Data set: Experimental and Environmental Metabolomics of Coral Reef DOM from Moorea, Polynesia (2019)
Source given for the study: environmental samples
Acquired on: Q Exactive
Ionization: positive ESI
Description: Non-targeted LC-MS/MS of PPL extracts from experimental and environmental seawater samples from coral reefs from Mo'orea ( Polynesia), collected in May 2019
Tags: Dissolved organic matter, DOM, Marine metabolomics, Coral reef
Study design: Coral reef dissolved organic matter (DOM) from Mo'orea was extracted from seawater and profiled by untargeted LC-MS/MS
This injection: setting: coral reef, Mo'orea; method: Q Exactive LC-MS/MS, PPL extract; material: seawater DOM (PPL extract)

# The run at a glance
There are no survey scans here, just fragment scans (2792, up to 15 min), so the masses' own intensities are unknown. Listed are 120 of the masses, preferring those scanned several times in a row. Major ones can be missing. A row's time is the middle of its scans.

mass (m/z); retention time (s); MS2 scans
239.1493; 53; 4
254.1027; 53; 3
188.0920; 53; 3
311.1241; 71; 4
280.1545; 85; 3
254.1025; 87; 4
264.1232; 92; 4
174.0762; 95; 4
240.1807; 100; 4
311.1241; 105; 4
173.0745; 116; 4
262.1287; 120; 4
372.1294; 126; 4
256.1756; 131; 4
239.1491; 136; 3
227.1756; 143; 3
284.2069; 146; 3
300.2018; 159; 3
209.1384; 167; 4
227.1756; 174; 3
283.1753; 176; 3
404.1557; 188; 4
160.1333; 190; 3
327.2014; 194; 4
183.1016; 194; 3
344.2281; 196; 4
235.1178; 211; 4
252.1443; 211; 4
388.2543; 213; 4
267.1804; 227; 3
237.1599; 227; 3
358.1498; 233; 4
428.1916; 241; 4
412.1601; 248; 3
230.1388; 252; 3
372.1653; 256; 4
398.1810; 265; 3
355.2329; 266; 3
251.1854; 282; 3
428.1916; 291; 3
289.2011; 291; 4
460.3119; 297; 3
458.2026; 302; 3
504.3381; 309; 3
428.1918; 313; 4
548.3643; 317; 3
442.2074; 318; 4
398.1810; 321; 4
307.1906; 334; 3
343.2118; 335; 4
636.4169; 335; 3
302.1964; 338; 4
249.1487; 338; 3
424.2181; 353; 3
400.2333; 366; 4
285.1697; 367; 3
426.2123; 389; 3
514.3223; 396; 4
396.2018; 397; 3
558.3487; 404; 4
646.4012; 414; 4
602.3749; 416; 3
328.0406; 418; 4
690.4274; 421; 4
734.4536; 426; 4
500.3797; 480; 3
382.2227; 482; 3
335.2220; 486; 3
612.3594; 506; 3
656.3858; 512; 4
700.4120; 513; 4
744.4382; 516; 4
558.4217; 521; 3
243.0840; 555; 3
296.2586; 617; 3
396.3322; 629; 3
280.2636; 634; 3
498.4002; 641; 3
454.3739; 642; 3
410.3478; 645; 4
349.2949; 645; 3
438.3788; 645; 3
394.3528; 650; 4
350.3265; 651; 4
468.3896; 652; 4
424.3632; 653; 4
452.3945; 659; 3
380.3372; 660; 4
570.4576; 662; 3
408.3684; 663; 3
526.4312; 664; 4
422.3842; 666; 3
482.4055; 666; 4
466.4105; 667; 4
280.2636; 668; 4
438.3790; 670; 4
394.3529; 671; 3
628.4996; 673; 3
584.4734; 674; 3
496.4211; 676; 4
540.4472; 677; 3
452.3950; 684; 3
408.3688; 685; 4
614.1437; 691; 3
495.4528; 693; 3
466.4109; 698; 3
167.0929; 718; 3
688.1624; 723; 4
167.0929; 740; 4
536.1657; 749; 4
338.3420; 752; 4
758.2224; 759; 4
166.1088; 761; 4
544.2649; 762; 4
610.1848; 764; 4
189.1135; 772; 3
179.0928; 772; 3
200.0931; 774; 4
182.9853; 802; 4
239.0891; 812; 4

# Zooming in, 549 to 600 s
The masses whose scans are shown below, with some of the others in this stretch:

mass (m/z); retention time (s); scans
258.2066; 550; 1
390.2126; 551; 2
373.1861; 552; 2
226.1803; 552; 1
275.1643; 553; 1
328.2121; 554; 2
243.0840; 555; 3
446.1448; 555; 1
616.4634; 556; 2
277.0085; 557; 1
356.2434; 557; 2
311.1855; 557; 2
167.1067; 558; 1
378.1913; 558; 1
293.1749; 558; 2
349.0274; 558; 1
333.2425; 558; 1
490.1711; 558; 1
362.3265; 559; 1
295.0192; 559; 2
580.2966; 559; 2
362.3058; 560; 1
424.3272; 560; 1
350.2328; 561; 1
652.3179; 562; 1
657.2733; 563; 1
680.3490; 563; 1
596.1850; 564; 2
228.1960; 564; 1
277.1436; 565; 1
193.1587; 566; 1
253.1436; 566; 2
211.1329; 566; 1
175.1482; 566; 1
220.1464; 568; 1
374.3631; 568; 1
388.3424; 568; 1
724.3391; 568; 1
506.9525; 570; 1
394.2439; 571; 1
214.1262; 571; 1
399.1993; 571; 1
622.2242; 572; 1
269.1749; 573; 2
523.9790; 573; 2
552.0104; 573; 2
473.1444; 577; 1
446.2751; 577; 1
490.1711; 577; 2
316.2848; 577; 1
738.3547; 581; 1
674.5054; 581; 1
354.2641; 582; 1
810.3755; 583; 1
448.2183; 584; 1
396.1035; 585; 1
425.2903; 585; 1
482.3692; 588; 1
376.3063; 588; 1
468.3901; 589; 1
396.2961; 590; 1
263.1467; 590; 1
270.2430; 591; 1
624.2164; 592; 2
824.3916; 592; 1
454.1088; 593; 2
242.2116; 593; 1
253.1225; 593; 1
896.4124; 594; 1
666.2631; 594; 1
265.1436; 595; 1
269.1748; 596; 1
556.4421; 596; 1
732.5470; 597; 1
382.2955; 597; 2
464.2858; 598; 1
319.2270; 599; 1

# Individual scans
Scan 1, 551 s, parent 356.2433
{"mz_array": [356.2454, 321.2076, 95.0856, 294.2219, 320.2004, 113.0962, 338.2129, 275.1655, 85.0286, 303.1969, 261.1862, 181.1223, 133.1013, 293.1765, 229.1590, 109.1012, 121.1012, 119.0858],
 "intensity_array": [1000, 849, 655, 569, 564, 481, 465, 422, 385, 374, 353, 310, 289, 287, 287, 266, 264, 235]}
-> Likely formula C19H30O5 ([M+NH4]+, ion C19H34NO5+). This scan alone may not settle the call.
Peak formulas, by exact mass: 356.2454 C19H34NO5+ (precursor) | 321.2076 C19H29O4+ | 303.1969 C19H27O3+ | 275.1655 C17H23O3+ | 261.1862 C17H25O2+ | 229.1590 C16H21O+ | 181.1223 C11H17O2+ | 133.1013 C10H13+ | 121.1012 C9H13+ | 119.0858 C9H11+ | 113.0962 C7H13O+ | 109.1012 C8H13+ | 95.0856 C7H11+ | 85.0286 C4H5O2+

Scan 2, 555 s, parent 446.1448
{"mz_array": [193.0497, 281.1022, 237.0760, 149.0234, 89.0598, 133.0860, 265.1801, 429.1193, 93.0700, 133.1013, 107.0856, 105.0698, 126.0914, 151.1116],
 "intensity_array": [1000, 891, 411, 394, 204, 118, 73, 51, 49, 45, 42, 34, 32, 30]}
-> Likely formula C22H20O9 ([M+NH4]+, ion C22H24NO9+).
Peak formulas, by exact mass: 429.1193 C22H21O9+ | 281.1022 C14H17O6+ | 237.0760 C12H13O5+ | 193.0497 C10H9O4+ | 149.0234 C8H5O3+ | 133.1013 C10H13+ | 133.0860 C6H13O3+ | 107.0856 C8H11+ | 93.0700 C7H9+ | 89.0598 C4H9O2+
Possible structures for C22H20O9 [M+NH4]+ (probability): O=C1OCCOCCOC(=O)c2ccccc2C(=O)OCCOC(=O)c2ccccc21: 46% | O=C1OCCOCCOC(=O)c2ccc(cc2)C(=O)OCCOC(=O)c2ccc1cc2: 20% | none of these: 34%

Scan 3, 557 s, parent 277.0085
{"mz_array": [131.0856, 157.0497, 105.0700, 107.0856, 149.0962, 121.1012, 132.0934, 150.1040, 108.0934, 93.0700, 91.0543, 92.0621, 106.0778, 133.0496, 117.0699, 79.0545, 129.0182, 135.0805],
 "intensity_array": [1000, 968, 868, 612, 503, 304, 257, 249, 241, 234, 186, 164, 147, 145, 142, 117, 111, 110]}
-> No annotation.

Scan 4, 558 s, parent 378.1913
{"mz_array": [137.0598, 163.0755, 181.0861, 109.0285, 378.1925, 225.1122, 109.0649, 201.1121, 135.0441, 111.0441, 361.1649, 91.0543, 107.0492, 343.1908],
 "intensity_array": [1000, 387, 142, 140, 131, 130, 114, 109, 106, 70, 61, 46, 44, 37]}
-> [M+NH4]+ of C20H24O6; best candidate, uncertain: Dibenzo-18-crown-6, c1ccc2c(c1)OCCOCCOc1ccccc1OCCOCCO2. Class: Organooxygen compounds.
Peak formulas, by exact mass: 378.1925 C20H28NO6+ (precursor) | 361.1649 C20H25O6+ | 225.1122 C12H17O4+ | 201.1121 C10H17O4+ | 181.0861 C10H13O3+ | 163.0755 C10H11O2+ | 137.0598 C8H9O2+ | 135.0441 C8H7O2+ | 111.0441 C6H7O2+ | 109.0649 C7H9O+ | 109.0285 C6H5O2+ | 107.0492 C7H7O+ | 91.0543 C7H7+
Possible structures for C20H24O6 [M+NH4]+ (probability): Dibenzo-18-crown-6, c1ccc2c(c1)OCCOCCOc1ccccc1OCCOCCO2: 69% | c1ccc2c(c1)OCCOCCOCCOc1ccccc1OCCO2: 7% | none of these: 24%

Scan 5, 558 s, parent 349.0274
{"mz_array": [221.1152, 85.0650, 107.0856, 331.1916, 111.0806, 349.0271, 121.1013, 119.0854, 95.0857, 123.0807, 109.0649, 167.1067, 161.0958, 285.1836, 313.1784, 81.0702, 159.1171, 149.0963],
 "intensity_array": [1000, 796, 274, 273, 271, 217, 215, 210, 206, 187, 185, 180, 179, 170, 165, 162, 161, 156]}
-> By mass alone: 123.0807 C8H11O+, 121.1013 C9H13+, 119.0854 C9H11+, 111.0806 C7H11O+, 109.0649 C7H9O+, 107.0856 C8H11+, 95.0857 C7H11+, 85.0650 C5H9O+, 81.0702 C6H9+.

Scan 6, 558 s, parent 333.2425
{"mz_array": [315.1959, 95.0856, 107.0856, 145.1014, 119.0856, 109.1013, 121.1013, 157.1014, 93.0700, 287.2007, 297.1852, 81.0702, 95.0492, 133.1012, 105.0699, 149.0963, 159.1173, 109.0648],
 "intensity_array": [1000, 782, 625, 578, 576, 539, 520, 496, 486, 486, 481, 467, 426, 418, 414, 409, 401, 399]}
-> Ion formula C21H33O3+; adduct and structure open.
Peak formulas, by exact mass: 287.2007 C19H27O2+ | 159.1173 C12H15+ | 157.1014 C12H13+ | 149.0963 C10H13O+ | 145.1014 C11H13+ | 133.1012 C10H13+ | 121.1013 C9H13+ | 119.0856 C9H11+ | 109.1013 C8H13+ | 109.0648 C7H9O+ | 107.0856 C8H11+ | 105.0699 C8H9+ | 95.0856 C7H11+ | 95.0492 C6H7O+ | 93.0700 C7H9+ | 81.0702 C6H9+

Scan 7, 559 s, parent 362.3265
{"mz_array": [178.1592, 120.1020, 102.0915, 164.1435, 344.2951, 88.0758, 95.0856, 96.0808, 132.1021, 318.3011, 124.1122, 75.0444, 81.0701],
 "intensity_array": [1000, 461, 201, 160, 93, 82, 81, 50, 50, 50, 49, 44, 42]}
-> Formula candidates: C20H44NO4+ 0.81. If C20H44NO4+: fragment formulas: 318.3011 C18H40NO3+, 178.1592 C12H20N+, 164.1435 C11H18N+, 95.0856 C7H11+, 81.0701 C6H9+, 75.0444 C3H7O2+.

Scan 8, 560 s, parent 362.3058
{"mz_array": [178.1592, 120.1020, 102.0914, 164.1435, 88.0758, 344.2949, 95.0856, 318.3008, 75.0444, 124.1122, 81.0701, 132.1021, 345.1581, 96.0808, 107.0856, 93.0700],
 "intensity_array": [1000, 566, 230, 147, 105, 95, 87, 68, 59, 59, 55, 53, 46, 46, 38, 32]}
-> Tentative composition C23H40NO2+. The call may need more than this one scan.
Peak formulas, by exact mass: 344.2949 C23H38NO+ | 178.1592 C12H20N+ | 164.1435 C11H18N+ | 132.1021 C6H14NO2+ | 124.1122 C8H14N+ | 120.1020 C5H14NO2+ | 102.0914 C5H12NO+ | 96.0808 C6H10N+ | 95.0856 C7H11+ | 88.0758 C4H10NO+ | 81.0701 C6H9+ | 75.0444 C3H7O2+

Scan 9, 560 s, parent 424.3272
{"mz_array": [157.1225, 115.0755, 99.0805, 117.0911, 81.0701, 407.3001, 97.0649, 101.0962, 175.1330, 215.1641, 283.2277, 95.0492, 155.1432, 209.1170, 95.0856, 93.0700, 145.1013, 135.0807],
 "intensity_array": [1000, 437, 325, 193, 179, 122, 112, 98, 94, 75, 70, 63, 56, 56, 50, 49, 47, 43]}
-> [M+NH4]+ of C21H42O7; a weak lead is C=CCOCC(C)OCC(C)OCC(C)OCC(C)OCC(C)OCC(C)O or something close to it.
Peak formulas, by exact mass: 407.3001 C21H43O7+ | 215.1641 C12H23O3+ | 209.1170 C12H17O3+ | 175.1330 C9H19O3+ | 157.1225 C9H17O2+ | 155.1432 C10H19O+ | 145.1013 C11H13+ | 135.0807 C9H11O+ | 117.0911 C6H13O2+ | 115.0755 C6H11O2+ | 101.0962 C6H13O+ | 99.0805 C6H11O+ | 97.0649 C6H9O+ | 95.0856 C7H11+ | 95.0492 C6H7O+ | 93.0700 C7H9+ | 81.0701 C6H9+
Possible structures for C21H42O7 [M+NH4]+ (probability): C=CCOCC(C)OCC(C)OCC(C)OCC(C)OCC(C)OCC(C)O: 41% | none of these: 59%

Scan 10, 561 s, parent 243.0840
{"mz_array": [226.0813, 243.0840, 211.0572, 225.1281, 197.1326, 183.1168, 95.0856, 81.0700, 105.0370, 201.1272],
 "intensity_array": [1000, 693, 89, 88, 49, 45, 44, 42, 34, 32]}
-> Likely formula C15H14OS ([M+H]+, ion C15H15OS+).
Peak formulas, by exact mass: 243.0840 C15H15OS+ (precursor) | 226.0813 C15H14S+• | 211.0572 C14H11S+ | 183.1168 C14H15+ | 95.0856 C7H11+ | 81.0700 C6H9+
Possible structures for C15H14OS [M+H]+ (probability): 9,9-dimethylthioxanthene 10-oxide, CC1(C)c2ccccc2S(=O)c2ccccc21: 10% | 2,7-dimethyl-9H-thioxanthene 10-oxide, Cc1ccc2c(c1)Cc1cc(C)ccc1S2=O: 7% | 2-ethyl-8-methyldibenzothiophene 5-oxide, CCc1ccc2c(c1)-c1cc(C)ccc1S2=O: 4% | 1,2-dimethyl-9H-thioxanthene 10-oxide, Cc1ccc2c(c1C)Cc1ccccc1S2=O: 4% | none of these: 75%

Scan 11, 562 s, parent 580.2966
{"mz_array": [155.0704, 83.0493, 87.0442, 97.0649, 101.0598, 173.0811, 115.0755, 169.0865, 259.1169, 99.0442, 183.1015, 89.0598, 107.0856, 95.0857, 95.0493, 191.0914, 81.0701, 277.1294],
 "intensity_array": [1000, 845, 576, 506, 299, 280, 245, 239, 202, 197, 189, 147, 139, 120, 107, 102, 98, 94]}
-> Likely formula C26H42O13 ([M+NH4]+, ion C26H46NO13+).
Peak formulas, by exact mass: 277.1294 C12H21O7+ | 259.1169 C12H19O6+ | 191.0914 C8H15O5+ | 183.1015 C10H15O3+ | 173.0811 C8H13O4+ | 169.0865 C9H13O3+ | 155.0704 C8H11O3+ | 115.0755 C6H11O2+ | 107.0856 C8H11+ | 101.0598 C5H9O2+ | 99.0442 C5H7O2+ | 97.0649 C6H9O+ | 95.0857 C7H11+ | 95.0493 C6H7O+ | 89.0598 C4H9O2+ | 87.0442 C4H7O2+ | 83.0493 C5H7O+ | 81.0701 C6H9+

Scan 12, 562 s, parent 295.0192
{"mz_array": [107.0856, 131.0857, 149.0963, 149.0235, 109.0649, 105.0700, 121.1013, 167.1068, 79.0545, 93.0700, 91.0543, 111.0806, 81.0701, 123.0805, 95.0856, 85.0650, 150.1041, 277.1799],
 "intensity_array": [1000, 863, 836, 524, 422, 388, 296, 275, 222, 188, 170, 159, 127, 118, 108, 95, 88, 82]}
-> By mass alone: 93.0700 C7H9+, 91.0543 C7H7+, 85.0650 C5H9O+, 81.0701 C6H9+, 79.0545 C6H7+.

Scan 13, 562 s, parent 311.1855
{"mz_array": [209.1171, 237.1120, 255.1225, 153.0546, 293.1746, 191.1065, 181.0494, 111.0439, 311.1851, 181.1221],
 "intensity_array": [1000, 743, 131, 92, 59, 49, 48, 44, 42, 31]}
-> Tentative composition C17H27O5+.
Peak formulas, by exact mass: 311.1851 C17H27O5+ (precursor) | 293.1746 C17H25O4+ | 255.1225 C13H19O5+ | 237.1120 C13H17O4+ | 209.1171 C12H17O3+ | 191.1065 C12H15O2+ | 181.0494 C9H9O4+ | 153.0546 C8H9O3+ | 111.0439 C6H7O2+

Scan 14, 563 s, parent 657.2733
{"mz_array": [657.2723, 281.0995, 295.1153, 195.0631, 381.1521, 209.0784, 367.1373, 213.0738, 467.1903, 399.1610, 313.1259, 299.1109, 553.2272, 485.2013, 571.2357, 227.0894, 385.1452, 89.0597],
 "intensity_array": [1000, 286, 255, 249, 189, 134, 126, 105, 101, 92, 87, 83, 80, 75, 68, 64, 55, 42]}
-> Likely formula C29H46O15 ([M+Na]+, ion C29H46NaO15+). Class: Carboxylic acids and derivatives.
Peak formulas, by exact mass: 657.2723 C29H46NaO15+ (precursor) | 571.2357 C25H40NaO13+ | 381.1521 C17H26NaO8+ | 367.1373 C16H24NaO8+ | 313.1259 C13H22NaO7+ | 299.1109 C12H20NaO7+ | 295.1153 C13H20NaO6+ | 281.0995 C12H18NaO6+ | 227.0894 C9H16NaO5+ | 213.0738 C8H14NaO5+ | 209.0784 C9H14NaO4+ | 195.0631 C8H12NaO4+ | 89.0597 C4H9O2+

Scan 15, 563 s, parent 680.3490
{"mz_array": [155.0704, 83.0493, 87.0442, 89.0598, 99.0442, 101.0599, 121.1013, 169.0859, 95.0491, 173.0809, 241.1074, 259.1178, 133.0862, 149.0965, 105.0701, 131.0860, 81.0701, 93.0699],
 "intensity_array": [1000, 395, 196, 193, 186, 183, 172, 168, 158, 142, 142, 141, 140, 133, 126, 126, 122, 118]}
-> Tentative composition C31H54NO15+.
Peak formulas, by exact mass: 259.1178 C12H19O6+ | 241.1074 C12H17O5+ | 173.0809 C8H13O4+ | 169.0859 C9H13O3+ | 155.0704 C8H11O3+ | 149.0965 C10H13O+ | 133.0862 C6H13O3+ | 131.0860 C10H11+ | 121.1013 C9H13+ | 105.0701 C8H9+ | 101.0599 C5H9O2+ | 99.0442 C5H7O2+ | 95.0491 C6H7O+ | 93.0699 C7H9+ | 89.0598 C4H9O2+ | 87.0442 C4H7O2+ | 83.0493 C5H7O+ | 81.0701 C6H9+

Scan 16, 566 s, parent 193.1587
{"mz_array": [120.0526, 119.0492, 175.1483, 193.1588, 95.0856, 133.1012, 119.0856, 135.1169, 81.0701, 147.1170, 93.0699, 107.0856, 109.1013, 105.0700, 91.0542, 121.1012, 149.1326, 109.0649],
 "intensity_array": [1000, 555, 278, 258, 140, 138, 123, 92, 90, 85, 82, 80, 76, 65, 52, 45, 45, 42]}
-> Ion formula C13H21O+; adduct and structure open. Possibly formed in the source.

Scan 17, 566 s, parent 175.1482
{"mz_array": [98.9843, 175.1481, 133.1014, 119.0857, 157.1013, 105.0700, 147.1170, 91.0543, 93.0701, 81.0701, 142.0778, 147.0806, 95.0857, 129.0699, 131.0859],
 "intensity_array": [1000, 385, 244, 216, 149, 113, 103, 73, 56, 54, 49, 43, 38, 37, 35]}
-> Ion formula C13H19+; adduct and structure open.

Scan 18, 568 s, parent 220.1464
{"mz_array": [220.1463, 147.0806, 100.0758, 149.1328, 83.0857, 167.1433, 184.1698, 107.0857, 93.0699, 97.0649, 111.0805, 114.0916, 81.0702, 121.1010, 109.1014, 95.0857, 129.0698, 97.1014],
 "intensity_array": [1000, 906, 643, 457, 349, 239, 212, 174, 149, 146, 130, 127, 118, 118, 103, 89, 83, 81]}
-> [M+H]+ of C11H22ClNO; a weak lead is 11-chloroundecanamide, NC(=O)CCCCCCCCCCCl or something close to it.
Peak formulas, by exact mass: 220.1463 C11H23ClNO+ (precursor) | 184.1698 C11H22NO+ | 114.0916 C6H12NO+ | 111.0805 C7H11O+ | 109.1014 C8H13+ | 107.0857 C8H11+ | 100.0758 C5H10NO+ | 97.1014 C7H13+ | 97.0649 C6H9O+ | 95.0857 C7H11+ | 93.0699 C7H9+ | 83.0857 C6H11+ | 81.0702 C6H9+

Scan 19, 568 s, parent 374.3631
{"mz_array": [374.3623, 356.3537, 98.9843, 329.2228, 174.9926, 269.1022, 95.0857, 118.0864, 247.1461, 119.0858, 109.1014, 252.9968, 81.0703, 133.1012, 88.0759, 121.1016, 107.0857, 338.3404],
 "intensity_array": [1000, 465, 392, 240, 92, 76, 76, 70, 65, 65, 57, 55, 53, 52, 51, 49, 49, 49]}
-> Ion formula C22H48NO3+; adduct and structure open. This scan alone may not settle the call.

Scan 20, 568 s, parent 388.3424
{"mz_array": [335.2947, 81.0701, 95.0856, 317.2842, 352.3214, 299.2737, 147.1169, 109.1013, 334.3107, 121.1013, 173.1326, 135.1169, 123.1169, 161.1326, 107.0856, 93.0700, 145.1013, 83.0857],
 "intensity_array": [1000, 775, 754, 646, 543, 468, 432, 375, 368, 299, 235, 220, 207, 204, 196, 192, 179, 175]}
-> Likely formula C22H45NO4 ([M+H]+, ion C22H46NO4+).
Peak formulas, by exact mass: 352.3214 C22H42NO2+ | 335.2947 C22H39O2+ | 334.3107 C22H40NO+ | 317.2842 C22H37O+ | 299.2737 C22H35+ | 173.1326 C13H17+ | 161.1326 C12H17+ | 147.1169 C11H15+ | 145.1013 C11H13+ | 135.1169 C10H15+ | 123.1169 C9H15+ | 121.1013 C9H13+ | 109.1013 C8H13+ | 107.0856 C8H11+ | 95.0856 C7H11+ | 93.0700 C7H9+ | 83.0857 C6H11+ | 81.0701 C6H9+

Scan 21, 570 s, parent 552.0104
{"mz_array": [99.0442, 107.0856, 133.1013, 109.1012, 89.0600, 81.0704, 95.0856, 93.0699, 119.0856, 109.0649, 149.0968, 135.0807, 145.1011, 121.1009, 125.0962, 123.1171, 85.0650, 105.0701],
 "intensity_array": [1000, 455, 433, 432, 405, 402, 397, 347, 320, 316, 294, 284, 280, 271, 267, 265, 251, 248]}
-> Formula candidates: C17H14NO20+ 0.81. If C17H14NO20+: fragments: 109.0649 C7H9O+, 105.0701 C8H9+, 99.0442 C5H7O2+, 93.0699 C7H9+.

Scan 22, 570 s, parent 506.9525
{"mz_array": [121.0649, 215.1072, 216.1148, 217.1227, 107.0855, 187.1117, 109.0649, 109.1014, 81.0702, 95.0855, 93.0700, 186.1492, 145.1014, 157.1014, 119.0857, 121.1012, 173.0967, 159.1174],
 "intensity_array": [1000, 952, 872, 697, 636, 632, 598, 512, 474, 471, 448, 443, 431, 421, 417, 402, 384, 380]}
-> By mass alone: 159.1174 C12H15+, 157.1014 C12H13+, 145.1014 C11H13+, 121.1012 C9H13+, 121.0649 C8H9O+, 119.0857 C9H11+, 109.1014 C8H13+, 109.0649 C7H9O+, 107.0855 C8H11+, 95.0855 C7H11+, 93.0700 C7H9+, 81.0702 C6H9+.

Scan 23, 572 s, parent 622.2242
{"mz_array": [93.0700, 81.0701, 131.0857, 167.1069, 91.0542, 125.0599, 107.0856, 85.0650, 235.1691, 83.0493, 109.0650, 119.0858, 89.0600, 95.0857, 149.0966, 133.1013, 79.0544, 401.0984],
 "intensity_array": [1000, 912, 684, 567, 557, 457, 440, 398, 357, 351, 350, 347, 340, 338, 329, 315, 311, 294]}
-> By mass alone: 149.0966 C10H13O+, 133.1013 C10H13+, 131.0857 C10H11+, 125.0599 C7H9O2+, 119.0858 C9H11+, 109.0650 C7H9O+, 107.0856 C8H11+, 95.0857 C7H11+, 93.0700 C7H9+, 91.0542 C7H7+, 89.0600 C4H9O2+, 85.0650 C5H9O+, 83.0493 C5H7O+, 81.0701 C6H9+, 79.0544 C6H7+.

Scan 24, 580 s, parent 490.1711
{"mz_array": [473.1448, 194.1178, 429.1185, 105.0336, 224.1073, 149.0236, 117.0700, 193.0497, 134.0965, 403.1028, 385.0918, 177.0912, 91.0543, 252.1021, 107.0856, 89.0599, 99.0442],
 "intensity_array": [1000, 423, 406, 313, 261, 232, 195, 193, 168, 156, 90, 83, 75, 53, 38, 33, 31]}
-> Ion formula C24H28NO10+; adduct and structure open. Class: Carboxylic acids and derivatives.
Peak formulas, by exact mass: 473.1448 C24H25O10+ | 429.1185 C22H21O9+ | 403.1028 C20H19O9+ | 385.0918 C20H17O8+ | 252.1021 C16H14NO2+ | 224.1073 C15H14NO+ | 194.1178 C11H16NO2+ | 193.0497 C10H9O4+ | 177.0912 C11H13O2+ | 149.0236 C8H5O3+ | 117.0700 C9H9+ | 105.0336 C7H5O+ | 91.0543 C7H7+

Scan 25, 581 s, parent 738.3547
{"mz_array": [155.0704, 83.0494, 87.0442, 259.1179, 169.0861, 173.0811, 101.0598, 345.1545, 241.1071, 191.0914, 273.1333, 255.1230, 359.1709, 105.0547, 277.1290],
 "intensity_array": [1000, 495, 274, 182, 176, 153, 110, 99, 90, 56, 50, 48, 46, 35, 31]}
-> Likely formula C33H52O17 ([M+NH4]+, ion C33H56NO17+).
Peak formulas, by exact mass: 359.1709 C17H27O8+ | 345.1545 C16H25O8+ | 273.1333 C13H21O6+ | 259.1179 C12H19O6+ | 255.1230 C13H19O5+ | 241.1071 C12H17O5+ | 191.0914 C8H15O5+ | 173.0811 C8H13O4+ | 169.0861 C9H13O3+ | 155.0704 C8H11O3+ | 101.0598 C5H9O2+ | 87.0442 C4H7O2+ | 83.0494 C5H7O+

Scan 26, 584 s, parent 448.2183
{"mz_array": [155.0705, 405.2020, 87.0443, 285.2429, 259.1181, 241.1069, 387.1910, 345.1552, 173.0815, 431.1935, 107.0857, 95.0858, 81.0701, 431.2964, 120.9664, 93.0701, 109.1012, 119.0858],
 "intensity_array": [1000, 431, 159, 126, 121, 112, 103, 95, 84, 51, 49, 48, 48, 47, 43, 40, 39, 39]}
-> Likely formula C20H30O10 ([M+NH4]+, ion C20H34NO10+).
Peak formulas, by exact mass: 345.1552 C16H25O8+ | 285.2429 C17H33O3+ | 259.1181 C12H19O6+ | 241.1069 C12H17O5+ | 173.0815 C8H13O4+ | 155.0705 C8H11O3+ | 107.0857 C8H11+ | 95.0858 C7H11+ | 87.0443 C4H7O2+ | 81.0701 C6H9+
Possible structures for C20H30O10 [M+NH4]+ (probability): CC1CC(=O)OC(C)CC(=O)OC(C)CC(=O)OC(C)CC(=O)OC(C)CC(=O)O1: 44% | none of these: 56%

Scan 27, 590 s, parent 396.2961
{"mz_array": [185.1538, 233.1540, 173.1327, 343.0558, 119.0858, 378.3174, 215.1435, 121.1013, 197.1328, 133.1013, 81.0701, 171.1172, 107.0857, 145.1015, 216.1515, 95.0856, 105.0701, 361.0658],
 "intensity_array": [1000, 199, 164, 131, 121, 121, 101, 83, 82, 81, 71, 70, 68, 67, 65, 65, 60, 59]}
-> By mass alone: 173.1327 C13H17+, 171.1172 C13H15+, 145.1015 C11H13+, 133.1013 C10H13+, 121.1013 C9H13+, 119.0858 C9H11+, 107.0857 C8H11+, 105.0701 C8H9+, 95.0856 C7H11+, 81.0701 C6H9+. Formula candidates: C19H42NO7+ 0.26.

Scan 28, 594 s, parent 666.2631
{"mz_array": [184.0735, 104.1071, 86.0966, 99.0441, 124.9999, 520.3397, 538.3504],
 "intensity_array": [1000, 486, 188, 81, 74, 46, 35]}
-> By mass alone: 104.1071 C5H14NO+, 99.0441 C5H7O2+, 86.0966 C5H12N+.

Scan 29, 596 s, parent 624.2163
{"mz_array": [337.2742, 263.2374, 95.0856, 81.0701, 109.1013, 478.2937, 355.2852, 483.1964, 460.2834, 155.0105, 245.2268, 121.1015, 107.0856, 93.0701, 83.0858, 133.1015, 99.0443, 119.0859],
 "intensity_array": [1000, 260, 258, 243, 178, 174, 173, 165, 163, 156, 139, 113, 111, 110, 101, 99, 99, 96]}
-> Mass differences fit C2H8NO4P to 483.1964. By mass alone: 133.1015 C10H13+, 121.1015 C9H13+, 119.0859 C9H11+, 109.1013 C8H13+, 107.0856 C8H11+, 99.0443 C5H7O2+, 95.0856 C7H11+, 93.0701 C7H9+, 83.0858 C6H11+, 81.0701 C6H9+.

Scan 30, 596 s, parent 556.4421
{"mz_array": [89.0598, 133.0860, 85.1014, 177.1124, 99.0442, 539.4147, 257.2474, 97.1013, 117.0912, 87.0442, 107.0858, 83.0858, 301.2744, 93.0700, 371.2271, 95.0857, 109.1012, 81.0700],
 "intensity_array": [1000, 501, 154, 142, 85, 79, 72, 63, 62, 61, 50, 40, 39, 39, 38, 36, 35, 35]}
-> [M+NH4]+ of C28H58O9; a weak lead is Octaethylene glycol monododecyl ether, CCCCCCCCCCCCOCCOCCOCCOCCOCCOCCOCCOCCO or something close to it. Class: Organooxygen compounds.
Peak formulas, by exact mass: 539.4147 C28H59O9+ | 257.2474 C16H33O2+ | 177.1124 C8H17O4+ | 133.0860 C6H13O3+ | 117.0912 C6H13O2+ | 107.0858 C8H11+ | 99.0442 C5H7O2+ | 97.1013 C7H13+ | 89.0598 C4H9O2+ | 87.0442 C4H7O2+ | 85.1014 C6H13+ | 83.0858 C6H11+

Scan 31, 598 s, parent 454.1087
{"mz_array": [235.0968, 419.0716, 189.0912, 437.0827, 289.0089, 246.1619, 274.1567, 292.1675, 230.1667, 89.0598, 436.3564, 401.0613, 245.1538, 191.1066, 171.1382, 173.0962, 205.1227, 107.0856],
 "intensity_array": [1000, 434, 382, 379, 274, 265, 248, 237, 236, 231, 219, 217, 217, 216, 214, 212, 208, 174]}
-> Mass differences fit NH3 to 437.0827, H2O + NH3 to 419.0716. By mass alone: 171.1382 C10H19O2+, 107.0856 C8H11+, 89.0598 C4H9O2+.

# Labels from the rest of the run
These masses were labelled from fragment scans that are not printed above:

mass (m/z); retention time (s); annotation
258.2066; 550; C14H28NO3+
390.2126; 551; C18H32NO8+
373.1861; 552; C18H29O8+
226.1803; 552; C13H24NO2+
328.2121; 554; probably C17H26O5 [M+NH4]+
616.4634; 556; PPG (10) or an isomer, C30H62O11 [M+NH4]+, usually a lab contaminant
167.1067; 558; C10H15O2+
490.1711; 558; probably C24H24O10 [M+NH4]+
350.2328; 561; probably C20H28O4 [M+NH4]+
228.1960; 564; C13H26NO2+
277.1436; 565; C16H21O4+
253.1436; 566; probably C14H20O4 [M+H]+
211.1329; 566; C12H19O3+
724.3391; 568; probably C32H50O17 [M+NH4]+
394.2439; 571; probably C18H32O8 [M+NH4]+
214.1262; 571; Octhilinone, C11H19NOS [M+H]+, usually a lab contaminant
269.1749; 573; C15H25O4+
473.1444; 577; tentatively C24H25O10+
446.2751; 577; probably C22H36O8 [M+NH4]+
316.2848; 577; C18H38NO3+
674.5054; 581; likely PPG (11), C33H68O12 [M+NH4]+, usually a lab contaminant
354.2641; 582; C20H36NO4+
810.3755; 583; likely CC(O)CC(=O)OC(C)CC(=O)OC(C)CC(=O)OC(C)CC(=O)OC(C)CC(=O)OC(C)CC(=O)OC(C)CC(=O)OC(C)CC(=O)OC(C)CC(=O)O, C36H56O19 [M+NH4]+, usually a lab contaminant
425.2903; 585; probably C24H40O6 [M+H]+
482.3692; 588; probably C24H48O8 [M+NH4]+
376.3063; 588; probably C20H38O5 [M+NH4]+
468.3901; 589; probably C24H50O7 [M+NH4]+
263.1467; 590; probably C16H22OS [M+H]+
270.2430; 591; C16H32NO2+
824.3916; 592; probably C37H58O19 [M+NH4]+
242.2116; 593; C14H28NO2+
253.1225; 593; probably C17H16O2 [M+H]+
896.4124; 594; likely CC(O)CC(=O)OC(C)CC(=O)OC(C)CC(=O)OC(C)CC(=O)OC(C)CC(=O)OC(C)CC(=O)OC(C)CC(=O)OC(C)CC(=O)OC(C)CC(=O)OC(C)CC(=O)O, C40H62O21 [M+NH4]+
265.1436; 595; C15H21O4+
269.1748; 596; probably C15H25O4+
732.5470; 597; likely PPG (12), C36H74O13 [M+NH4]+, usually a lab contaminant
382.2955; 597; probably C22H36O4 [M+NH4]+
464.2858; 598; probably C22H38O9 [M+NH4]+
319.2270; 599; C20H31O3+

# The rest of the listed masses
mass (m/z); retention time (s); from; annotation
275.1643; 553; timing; probably [M+H-2H2O]+ of the molecule that gives 328.2121 (C17H26O5)
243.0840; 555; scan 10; probably C15H14OS [M+H]+
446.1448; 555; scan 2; probably C22H20O9 [M+NH4]+
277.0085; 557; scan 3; not assigned
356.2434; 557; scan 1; probably C19H30O5 [M+NH4]+
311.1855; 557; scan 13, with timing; probably [M+H]+ of the molecule that gives 328.2121 (C17H26O5)
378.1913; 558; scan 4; tentatively Dibenzo-18-crown-6, C20H24O6 [M+NH4]+, usually a lab contaminant
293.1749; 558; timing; probably [M+H-H2O]+ of the molecule that gives 328.2121 (C17H26O5)
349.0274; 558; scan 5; not assigned
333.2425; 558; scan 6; C21H33O3+
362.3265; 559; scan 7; not assigned
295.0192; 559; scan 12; not assigned
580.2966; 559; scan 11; probably C26H42O13 [M+NH4]+
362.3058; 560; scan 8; tentatively C23H40NO2+
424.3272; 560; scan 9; tentatively C=CCOCC(C)OCC(C)OCC(C)OCC(C)OCC(C)OCC(C)O or an isomer, C21H42O7 [M+NH4]+, usually a lab contaminant
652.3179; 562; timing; probably [M+NH4]+ of the molecule that gives 657.2733 (C29H46O15)
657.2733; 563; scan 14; probably C29H46O15 [M+Na]+
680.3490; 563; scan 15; tentatively C31H54NO15+
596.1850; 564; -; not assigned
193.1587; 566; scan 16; probably C13H21O+
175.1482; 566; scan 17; probably C13H19+
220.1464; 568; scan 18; tentatively 11-chloroundecanamide or an isomer, C11H22ClNO [M+H]+, usually a lab contaminant
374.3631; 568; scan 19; probably C22H48NO3+
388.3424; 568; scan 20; probably C22H45NO4 [M+H]+
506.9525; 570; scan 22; not assigned
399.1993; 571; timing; probably [M+Na]+ of the molecule that gives 394.2439 (C18H32O8)
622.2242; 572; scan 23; not assigned
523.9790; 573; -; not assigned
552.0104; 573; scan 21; not assigned
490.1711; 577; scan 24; C24H28NO10+
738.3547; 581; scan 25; probably C33H52O17 [M+NH4]+
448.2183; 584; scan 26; probably C20H30O10 [M+NH4]+
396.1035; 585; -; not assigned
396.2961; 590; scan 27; not assigned
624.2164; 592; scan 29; not assigned
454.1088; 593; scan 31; not assigned
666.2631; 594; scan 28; not assigned
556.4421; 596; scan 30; tentatively Octaethylene glycol monododecyl ether or an isomer, C28H58O9 [M+NH4]+, usually a lab contaminant

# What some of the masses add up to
- At 554 s, 4 masses probably come from one molecule, C17H26O5: 328.2121 [M+NH4]+, 311.1855 [M+H]+, 293.1749 [M+H-H2O]+ and 275.1643 [M+H-2H2O]+.
- At 563 s, 2 masses probably come from one molecule, C29H46O15: 657.2733 [M+Na]+ and 652.3179 [M+NH4]+.
- At 571 s, 2 masses probably come from one molecule, C18H32O8: 394.2439 [M+NH4]+ and 399.1993 [M+Na]+.